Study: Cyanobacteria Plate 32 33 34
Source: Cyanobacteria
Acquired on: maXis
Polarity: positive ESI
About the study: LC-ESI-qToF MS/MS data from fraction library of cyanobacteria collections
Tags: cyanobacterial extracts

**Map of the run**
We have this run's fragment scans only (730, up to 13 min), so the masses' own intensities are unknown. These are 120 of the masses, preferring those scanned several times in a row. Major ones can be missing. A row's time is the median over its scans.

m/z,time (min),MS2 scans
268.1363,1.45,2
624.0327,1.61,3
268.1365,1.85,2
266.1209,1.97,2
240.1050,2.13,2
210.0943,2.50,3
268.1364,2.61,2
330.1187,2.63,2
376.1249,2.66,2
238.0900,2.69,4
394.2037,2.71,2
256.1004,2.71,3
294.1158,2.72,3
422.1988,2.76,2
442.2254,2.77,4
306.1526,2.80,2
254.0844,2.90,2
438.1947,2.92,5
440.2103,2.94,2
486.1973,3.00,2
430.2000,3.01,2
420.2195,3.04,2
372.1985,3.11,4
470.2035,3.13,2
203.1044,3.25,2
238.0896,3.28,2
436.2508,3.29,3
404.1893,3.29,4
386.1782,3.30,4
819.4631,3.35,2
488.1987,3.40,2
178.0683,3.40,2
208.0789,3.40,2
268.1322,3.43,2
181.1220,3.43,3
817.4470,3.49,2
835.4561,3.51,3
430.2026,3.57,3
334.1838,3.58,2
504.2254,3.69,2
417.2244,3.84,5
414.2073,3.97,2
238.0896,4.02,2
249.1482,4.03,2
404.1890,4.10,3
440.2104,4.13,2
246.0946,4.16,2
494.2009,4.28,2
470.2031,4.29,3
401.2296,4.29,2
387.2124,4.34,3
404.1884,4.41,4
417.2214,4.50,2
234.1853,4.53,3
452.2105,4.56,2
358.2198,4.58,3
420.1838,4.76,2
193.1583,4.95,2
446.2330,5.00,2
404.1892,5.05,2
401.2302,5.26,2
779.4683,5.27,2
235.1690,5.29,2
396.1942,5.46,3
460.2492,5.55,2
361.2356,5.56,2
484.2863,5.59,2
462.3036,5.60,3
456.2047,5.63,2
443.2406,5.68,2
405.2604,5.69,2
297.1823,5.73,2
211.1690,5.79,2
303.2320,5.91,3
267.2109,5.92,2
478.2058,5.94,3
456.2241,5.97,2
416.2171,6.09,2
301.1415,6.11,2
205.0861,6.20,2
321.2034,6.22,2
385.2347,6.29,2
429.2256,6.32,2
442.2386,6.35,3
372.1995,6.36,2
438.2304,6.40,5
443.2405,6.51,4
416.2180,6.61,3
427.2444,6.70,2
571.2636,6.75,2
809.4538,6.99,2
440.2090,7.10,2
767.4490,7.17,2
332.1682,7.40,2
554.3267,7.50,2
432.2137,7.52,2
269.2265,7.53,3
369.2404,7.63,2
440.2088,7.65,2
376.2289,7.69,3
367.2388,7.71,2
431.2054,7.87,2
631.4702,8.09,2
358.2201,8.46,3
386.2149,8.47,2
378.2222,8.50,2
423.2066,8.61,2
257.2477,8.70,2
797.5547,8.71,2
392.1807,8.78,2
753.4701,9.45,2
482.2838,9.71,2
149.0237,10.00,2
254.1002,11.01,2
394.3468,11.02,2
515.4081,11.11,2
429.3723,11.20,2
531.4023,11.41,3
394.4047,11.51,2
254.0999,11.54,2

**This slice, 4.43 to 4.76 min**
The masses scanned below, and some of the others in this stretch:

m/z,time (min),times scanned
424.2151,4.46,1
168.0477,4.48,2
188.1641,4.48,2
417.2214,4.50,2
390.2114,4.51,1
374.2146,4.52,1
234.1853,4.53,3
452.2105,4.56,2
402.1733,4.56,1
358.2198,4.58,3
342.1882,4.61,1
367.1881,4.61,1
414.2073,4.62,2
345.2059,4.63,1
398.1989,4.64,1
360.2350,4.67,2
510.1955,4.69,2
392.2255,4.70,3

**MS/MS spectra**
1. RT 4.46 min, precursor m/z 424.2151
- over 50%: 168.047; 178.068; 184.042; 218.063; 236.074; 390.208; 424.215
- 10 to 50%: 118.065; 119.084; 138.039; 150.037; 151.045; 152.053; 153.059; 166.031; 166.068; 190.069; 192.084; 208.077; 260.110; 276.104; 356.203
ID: Best ion formula, uncertain: C22H34NO5S+.
Assigned peaks:
  424.215 C22H34NO5S+ (precursor)
  276.104 C15H18NO2S+
  260.110 C15H18NOS+
  236.074 C12H14NO2S+
  218.063 C12H12NOS+
  192.084 C11H14NS+
  190.069 C11H12NS+
  184.042 C8H10NO2S+
  178.068 C10H12NS+
  151.045 C8H9NS+•
  150.037 C8H8NS+
  138.039 C3H8NO5+
  119.084 C9H11+
  118.065 C8H8N+

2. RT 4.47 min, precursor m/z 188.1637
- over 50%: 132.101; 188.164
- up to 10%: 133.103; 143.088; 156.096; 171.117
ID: Best ion formula, uncertain: C10H22NO2+.
Assigned peaks:
  188.164 C10H22NO2+ (precursor)
  132.101 C6H14NO2+ loss of C4H8

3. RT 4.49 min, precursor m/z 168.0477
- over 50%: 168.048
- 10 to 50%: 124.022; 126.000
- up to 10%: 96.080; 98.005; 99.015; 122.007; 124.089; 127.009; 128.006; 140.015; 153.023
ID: C8H10NOS+; most likely C8H9NOS as [M+H]+. No structure assigned.
Structure candidates for C8H9NOS [M+H]+, most likely first:
  2-(2-methylcyclopropyl)-1,3-thiazole-5-carbaldehyde, CC1CC1c1ncc(C=O)s1 9%
  2-(2-methylcyclopropyl)-1,3-thiazole-4-carbaldehyde, CC1CC1c1nc(C=O)cs1 4%
  2-(cyclopropylmethyl)-1,3-thiazole-5-carbaldehyde, O=Cc1cnc(CC2CC2)s1 3%
  something else 84%
Assigned peaks:
  153.023 C7H7NOS+•
  127.009 C5H5NOS+•
  126.000 C5H4NOS+ loss of C3H6
  124.022 C6H6NS+ loss of C2H4O
  96.080 C6H10N+ loss of C2OS

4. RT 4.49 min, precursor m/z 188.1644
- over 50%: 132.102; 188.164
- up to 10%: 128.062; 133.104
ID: C10H22NO2+; most likely C10H21NO2 as [M+H]+. No structure assigned.
Assigned peaks:
  188.164 C10H22NO2+ (precursor)
  132.102 C6H14NO2+ loss of C4H8

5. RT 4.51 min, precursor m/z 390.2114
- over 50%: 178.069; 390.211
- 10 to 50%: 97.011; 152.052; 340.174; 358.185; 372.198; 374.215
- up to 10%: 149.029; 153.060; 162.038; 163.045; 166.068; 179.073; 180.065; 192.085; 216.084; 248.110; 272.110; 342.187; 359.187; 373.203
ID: C22H32NO3S+; most likely C22H31NO3S as [M+H]+. No structure assigned.
Assigned peaks:
  390.211 C22H32NO3S+ (precursor)
  372.198 C22H30NO2S+ loss of H2O
  358.185 C21H28NO2S+ loss of CH4O
  342.187 C21H28NOS+ loss of CH4O2
  340.174 C21H26NOS+
  272.110 C16H18NOS+
  248.110 C14H18NOS+
  216.084 C13H14NS+
  192.085 C11H14NS+
  180.065 C9H10NO3+
  178.069 C10H12NS+
  162.038 C9H8NS+
  97.011 C5H5S+

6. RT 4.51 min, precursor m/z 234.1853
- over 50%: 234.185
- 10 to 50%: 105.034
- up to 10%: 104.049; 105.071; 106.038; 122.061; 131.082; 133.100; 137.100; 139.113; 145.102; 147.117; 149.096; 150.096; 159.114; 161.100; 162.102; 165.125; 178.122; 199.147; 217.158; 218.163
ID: C15H24NO+; most likely C15H23NO as [M+H]+. No structure assigned. Class: Benzene and substituted derivatives.
Structure candidates for C15H23NO [M+H]+, most likely first:
  N,N-bis(2-methylpropyl)benzamide, CC(C)CN(CC(C)C)C(=O)c1ccccc1 29%
  N,N-dibutylbenzamide, CCCCN(CCCC)C(=O)c1ccccc1 22%
  something else 49%
Assigned peaks:
  234.185 C15H24NO+ (precursor)
  217.158 C15H21O+ loss of NH3
  199.147 C15H19+ loss of H2O + NH3
  178.122 C11H16NO+ loss of C4H8
  149.096 C10H13O+ loss of C5H11N
  147.117 C11H15+ loss of C4H9NO
  145.102 C11H13+ loss of C4H11NO
  133.100 C10H13+
  122.061 C7H8NO+
  105.034 C7H5O+
  104.049 C7H6N+

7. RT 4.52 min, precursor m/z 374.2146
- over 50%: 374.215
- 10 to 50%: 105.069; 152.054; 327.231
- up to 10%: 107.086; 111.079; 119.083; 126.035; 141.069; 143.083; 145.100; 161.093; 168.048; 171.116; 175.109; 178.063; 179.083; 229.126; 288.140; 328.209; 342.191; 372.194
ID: Best ion formula, uncertain: C22H32NO2S+. Possibly formed in the source.
Assigned peaks:
  374.215 C22H32NO2S+ (precursor)
  328.209 C21H30NS+ loss of CH2O2
  327.231 C22H31O2+ loss of HNS
  288.140 C17H22NOS+ loss of C5H10O
  229.126 C12H21O2S+
  171.116 C13H15+
  141.069 C11H9+
  107.086 C8H11+
  105.069 C8H9+

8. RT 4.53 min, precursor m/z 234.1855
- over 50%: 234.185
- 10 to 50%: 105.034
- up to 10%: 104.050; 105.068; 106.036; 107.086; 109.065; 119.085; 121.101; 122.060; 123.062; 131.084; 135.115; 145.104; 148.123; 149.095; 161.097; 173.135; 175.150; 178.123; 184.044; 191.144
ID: C15H24NO+; most likely C15H23NO as [M+H]+. No structure assigned. Class: Benzene and substituted derivatives.
Structure candidates for C15H23NO [M+H]+, most likely first:
  N,N-dibutylbenzamide, CCCCN(CCCC)C(=O)c1ccccc1 51%
  something else 49%
Assigned peaks:
  234.185 C15H24NO+ (precursor)
  178.123 C11H16NO+ loss of C4H8
  122.060 C7H8NO+
  119.085 C9H11+
  105.034 C7H5O+
  104.050 C7H6N+

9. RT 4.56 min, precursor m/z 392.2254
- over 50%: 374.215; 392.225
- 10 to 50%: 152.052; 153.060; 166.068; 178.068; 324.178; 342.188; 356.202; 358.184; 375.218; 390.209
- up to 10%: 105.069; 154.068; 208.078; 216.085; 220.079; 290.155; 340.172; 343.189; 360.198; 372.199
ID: The ion is C22H34NO3S+.
Assigned peaks:
  392.225 C22H34NO3S+ (precursor)
  374.215 C22H32NO2S+ loss of H2O
  360.198 C21H30NO2S+ loss of CH4O
  358.184 C21H28NO2S+
  356.202 C22H30NOS+ loss of 2 H2O
  342.188 C21H28NOS+
  340.172 C21H26NOS+
  324.178 C21H26NS+
  290.155 C17H24NOS+
  220.079 C12H14NOS+
  216.085 C13H14NS+
  208.078 C11H14NOS+
  178.068 C10H12NS+
  154.068 C8H12NS+
  105.069 C8H9+

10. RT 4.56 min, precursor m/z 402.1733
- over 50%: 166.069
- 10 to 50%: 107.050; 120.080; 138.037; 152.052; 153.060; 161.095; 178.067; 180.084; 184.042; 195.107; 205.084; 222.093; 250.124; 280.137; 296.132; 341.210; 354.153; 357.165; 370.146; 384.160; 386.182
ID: Losses from the precursor: H2O to 384.160, CH4O to 370.146. Formula candidates: C22H28NO4S+, score 0.53. If right, neutral C22H27NO4S, [M+H]+. Assuming C22H28NO4S+: fragments: 384.160 C22H26NO3S+, 370.146 C21H24NO3S+, 354.153 C21H24NO2S+, 296.132 C15H22NO3S+, 280.137 C15H22NO2S+, 250.124 C17H16NO+, 222.093 C12H16NOS+, 184.042 C8H10NO2S+, 180.084 C10H14NS+, 178.067 C10H12NS+, 138.037 C7H8NS+, 120.080 C8H10N+, 107.050 C7H7O+. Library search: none.

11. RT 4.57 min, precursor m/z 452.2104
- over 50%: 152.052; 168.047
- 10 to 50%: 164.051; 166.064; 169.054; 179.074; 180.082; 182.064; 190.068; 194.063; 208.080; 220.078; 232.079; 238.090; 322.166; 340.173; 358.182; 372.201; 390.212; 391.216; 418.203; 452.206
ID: Formula candidates: C23H34NO6S+, score 0.48. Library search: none.

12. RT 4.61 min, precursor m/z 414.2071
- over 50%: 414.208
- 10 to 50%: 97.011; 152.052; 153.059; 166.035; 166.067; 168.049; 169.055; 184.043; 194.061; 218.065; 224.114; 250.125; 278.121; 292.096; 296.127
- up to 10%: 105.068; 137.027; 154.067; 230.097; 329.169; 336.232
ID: Best ion formula, uncertain: C22H33NNaO3S+. Another ion of the same compound would help confirm this.
Assigned peaks:
  414.208 C22H33NNaO3S+ (precursor)
  292.096 C13H19NNaO3S+
  278.121 C15H20NO2S+
  230.097 C12H17NNaS+
  184.043 C8H10NO2S+
  169.055 C8H11NOS+•
  137.027 C4H9O3S+
  97.011 C5H5S+

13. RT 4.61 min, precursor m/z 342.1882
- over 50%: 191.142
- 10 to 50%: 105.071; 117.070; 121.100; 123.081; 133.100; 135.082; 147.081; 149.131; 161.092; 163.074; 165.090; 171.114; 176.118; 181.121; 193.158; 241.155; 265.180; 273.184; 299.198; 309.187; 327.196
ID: Low-mass fragments fit 133.100 C10H13+, 117.070 C9H9+, 105.071 C8H9+. No confident formula. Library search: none.

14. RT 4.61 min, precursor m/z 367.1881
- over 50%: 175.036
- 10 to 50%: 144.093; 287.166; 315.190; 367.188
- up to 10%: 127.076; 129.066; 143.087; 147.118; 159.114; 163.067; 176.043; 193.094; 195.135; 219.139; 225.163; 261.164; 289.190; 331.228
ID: The ion is C21H28NaO4+. Another ion of the same compound would help confirm this.
Assigned peaks:
  367.188 C21H28NaO4+ (precursor)
  261.164 C20H21+
  225.163 C17H21+
  219.139 C14H19O2+
  195.135 C10H20NaO2+
  175.036 C8H8NaO3+
  144.093 C11H12+•
  127.076 C7H11O2+

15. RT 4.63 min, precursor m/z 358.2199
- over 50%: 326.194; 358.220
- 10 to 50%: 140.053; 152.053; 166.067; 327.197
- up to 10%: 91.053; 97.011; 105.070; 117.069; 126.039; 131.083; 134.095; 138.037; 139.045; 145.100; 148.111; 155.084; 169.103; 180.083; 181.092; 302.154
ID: Losses from the precursor: CH4O to 326.194. Low-mass fragments fit 105.070 C8H9+. Formula candidates: C22H32NOS+, score 0.30. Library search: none.

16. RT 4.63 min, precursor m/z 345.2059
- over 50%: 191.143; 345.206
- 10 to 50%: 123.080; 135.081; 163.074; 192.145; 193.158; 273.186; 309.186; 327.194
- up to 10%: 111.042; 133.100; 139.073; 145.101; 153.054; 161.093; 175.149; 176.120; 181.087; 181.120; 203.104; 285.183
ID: The ion is C21H29O4+.
Assigned peaks:
  345.206 C21H29O4+ (precursor)
  327.194 C21H27O3+ loss of H2O
  309.186 C21H25O2+ loss of 2 H2O
  285.183 C19H25O2+ loss of C2H4O2
  273.186 C18H25O2+ loss of C3H4O2
  193.158 C13H21O+
  191.143 C13H19O+
  181.087 C10H13O3+
  163.074 C10H11O2+
  145.101 C11H13+
  135.081 C9H11O+
  133.100 C10H13+
  123.080 C8H11O+

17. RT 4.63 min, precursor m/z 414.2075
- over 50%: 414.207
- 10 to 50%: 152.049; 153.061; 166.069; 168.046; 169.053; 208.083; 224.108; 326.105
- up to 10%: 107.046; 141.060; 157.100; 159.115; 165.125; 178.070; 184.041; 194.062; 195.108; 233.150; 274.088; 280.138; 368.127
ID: Best ion formula, uncertain: C22H33NNaO3S+. Another ion of the same compound would help confirm this.
Assigned peaks:
  414.207 C22H33NNaO3S+ (precursor)
  280.138 C15H22NO2S+
  233.150 C13H22NaO2+
  195.108 C11H17NS+•
  194.062 C8H13NNaOS+
  184.041 C6H11NNaO2S+
  165.125 C9H18NaO+
  107.046 C5H8NaO+

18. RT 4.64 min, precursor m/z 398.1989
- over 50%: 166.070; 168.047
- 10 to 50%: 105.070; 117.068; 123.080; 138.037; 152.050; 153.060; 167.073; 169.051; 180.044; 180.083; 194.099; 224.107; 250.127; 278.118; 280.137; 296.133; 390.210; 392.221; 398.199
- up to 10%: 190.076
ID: Low-mass fragments fit 105.070 C8H9+. No confident formula. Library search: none.

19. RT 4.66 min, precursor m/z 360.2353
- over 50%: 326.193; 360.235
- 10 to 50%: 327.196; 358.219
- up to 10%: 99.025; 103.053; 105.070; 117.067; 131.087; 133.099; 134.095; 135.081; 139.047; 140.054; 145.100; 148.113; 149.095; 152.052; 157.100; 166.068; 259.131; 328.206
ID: C22H34NOS+; most likely C22H33NOS as [M+H]+. No structure assigned.
Structure candidates for C22H33NOS [M+H]+, most likely first:
  Curacin D, C=CCC(CCC=CC=CCCC=CC1CSC(C2CC2C)=N1)OC 33%
  C=CCC(O)CCC(C)=CC=CCCC=CC1CSC(C2CC2C)=N1 9%
  C=CCC(CCC(C)=CC=CCCC=CC1CSC(C2CC2)=N1)OC 9%
  something else 49%
Assigned peaks:
  360.235 C22H34NOS+ (precursor)
  326.193 C21H28NS+
  157.100 C12H13+
  149.095 C10H13O+
  148.113 C10H14N+
  140.054 C7H10NS+
  135.081 C9H11O+
  134.095 C9H12N+
  105.070 C8H9+

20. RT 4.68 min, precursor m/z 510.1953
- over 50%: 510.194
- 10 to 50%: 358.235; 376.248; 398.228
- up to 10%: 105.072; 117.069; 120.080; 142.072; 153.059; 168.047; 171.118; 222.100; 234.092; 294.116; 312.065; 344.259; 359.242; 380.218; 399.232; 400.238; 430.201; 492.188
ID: Low-mass fragments fit 117.069 C9H9+. No confident formula. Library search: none.

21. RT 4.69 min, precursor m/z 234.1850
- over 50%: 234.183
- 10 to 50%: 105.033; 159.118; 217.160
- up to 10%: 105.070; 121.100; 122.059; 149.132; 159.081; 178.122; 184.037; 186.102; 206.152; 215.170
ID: C15H24NO+; most likely C15H23NO as [M+H]+. No structure assigned.
Structure candidates for C15H23NO [M+H]+, most likely first:
  N-octylbenzamide, CCCCCCCCNC(=O)c1ccccc1 15%
  something else 85%
Assigned peaks:
  234.183 C15H24NO+ (precursor)
  217.160 C15H21O+ loss of NH3
  178.122 C11H16NO+ loss of C4H8
  159.118 C12H15+ loss of C3H9NO
  149.132 C11H17+ loss of C4H7NO
  122.059 C7H8NO+
  105.070 C8H9+
  105.033 C7H5O+

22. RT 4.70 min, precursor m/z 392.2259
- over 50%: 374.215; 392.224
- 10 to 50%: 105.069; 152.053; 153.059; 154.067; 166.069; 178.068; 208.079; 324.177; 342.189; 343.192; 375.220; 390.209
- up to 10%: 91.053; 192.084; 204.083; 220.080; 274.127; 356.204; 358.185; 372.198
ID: The ion is C22H34NO3S+.
Assigned peaks:
  392.224 C22H34NO3S+ (precursor)
  374.215 C22H32NO2S+ loss of H2O
  358.185 C21H28NO2S+
  356.204 C22H30NOS+ loss of 2 H2O
  342.189 C21H28NOS+
  324.177 C21H26NS+
  274.127 C16H20NOS+
  220.080 C12H14NOS+
  208.079 C11H14NOS+
  204.083 C12H14NS+
  192.084 C11H14NS+
  178.068 C10H12NS+
  154.067 C8H12NS+
  105.069 C8H9+
  91.053 C7H7+

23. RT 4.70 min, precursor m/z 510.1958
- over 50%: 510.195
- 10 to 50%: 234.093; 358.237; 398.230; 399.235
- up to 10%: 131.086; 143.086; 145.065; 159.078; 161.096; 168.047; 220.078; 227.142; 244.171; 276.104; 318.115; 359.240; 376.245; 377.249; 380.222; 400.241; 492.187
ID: Low-mass fragments fit 143.086 C11H11+, 131.086 C10H11+. No confident formula. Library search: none.

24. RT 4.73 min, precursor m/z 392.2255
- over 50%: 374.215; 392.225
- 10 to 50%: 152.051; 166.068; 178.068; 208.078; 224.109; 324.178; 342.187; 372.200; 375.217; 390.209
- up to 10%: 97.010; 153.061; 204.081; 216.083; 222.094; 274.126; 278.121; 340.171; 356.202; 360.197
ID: The ion is C22H34NO3S+.
Assigned peaks:
  392.225 C22H34NO3S+ (precursor)
  374.215 C22H32NO2S+ loss of H2O
  360.197 C21H30NO2S+ loss of CH4O
  356.202 C22H30NOS+ loss of 2 H2O
  342.187 C21H28NOS+
  340.171 C21H26NOS+
  324.178 C21H26NS+
  278.121 C15H20NO2S+
  274.126 C16H20NOS+
  224.109 C12H18NOS+
  222.094 C12H16NOS+
  216.083 C13H14NS+
  208.078 C11H14NOS+
  204.081 C15H10N+
  178.068 C10H12NS+
  97.010 C5H5S+

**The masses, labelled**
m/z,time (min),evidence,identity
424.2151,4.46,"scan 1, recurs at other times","tentatively C22H34NO5S+ (perhaps background, or a peak's tail)"
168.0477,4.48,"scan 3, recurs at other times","probably C8H9NOS [M+H]+ (perhaps background, or a peak's tail)"
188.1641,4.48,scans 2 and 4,probably C10H21NO2 [M+H]+
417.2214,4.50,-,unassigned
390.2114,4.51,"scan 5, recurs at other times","probably C22H31NO3S [M+H]+ (perhaps background, or a peak's tail)"
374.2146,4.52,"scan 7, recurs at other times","tentatively C22H32NO2S+ (perhaps background, or a peak's tail)"
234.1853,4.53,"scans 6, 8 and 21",probably C15H23NO [M+H]+
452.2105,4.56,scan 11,unassigned
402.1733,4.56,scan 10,unassigned
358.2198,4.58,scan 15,unassigned
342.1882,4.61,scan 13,unassigned
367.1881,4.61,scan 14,probably C21H28NaO4+
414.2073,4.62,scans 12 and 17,tentatively C22H33NNaO3S+
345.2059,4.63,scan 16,C21H29O4+
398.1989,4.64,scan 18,unassigned
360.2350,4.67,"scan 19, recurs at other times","probably C22H33NOS [M+H]+ (perhaps background, or a peak's tail)"
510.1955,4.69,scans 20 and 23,unassigned
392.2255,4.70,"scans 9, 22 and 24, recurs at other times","C22H34NO3S+ (perhaps background, or a peak's tail)"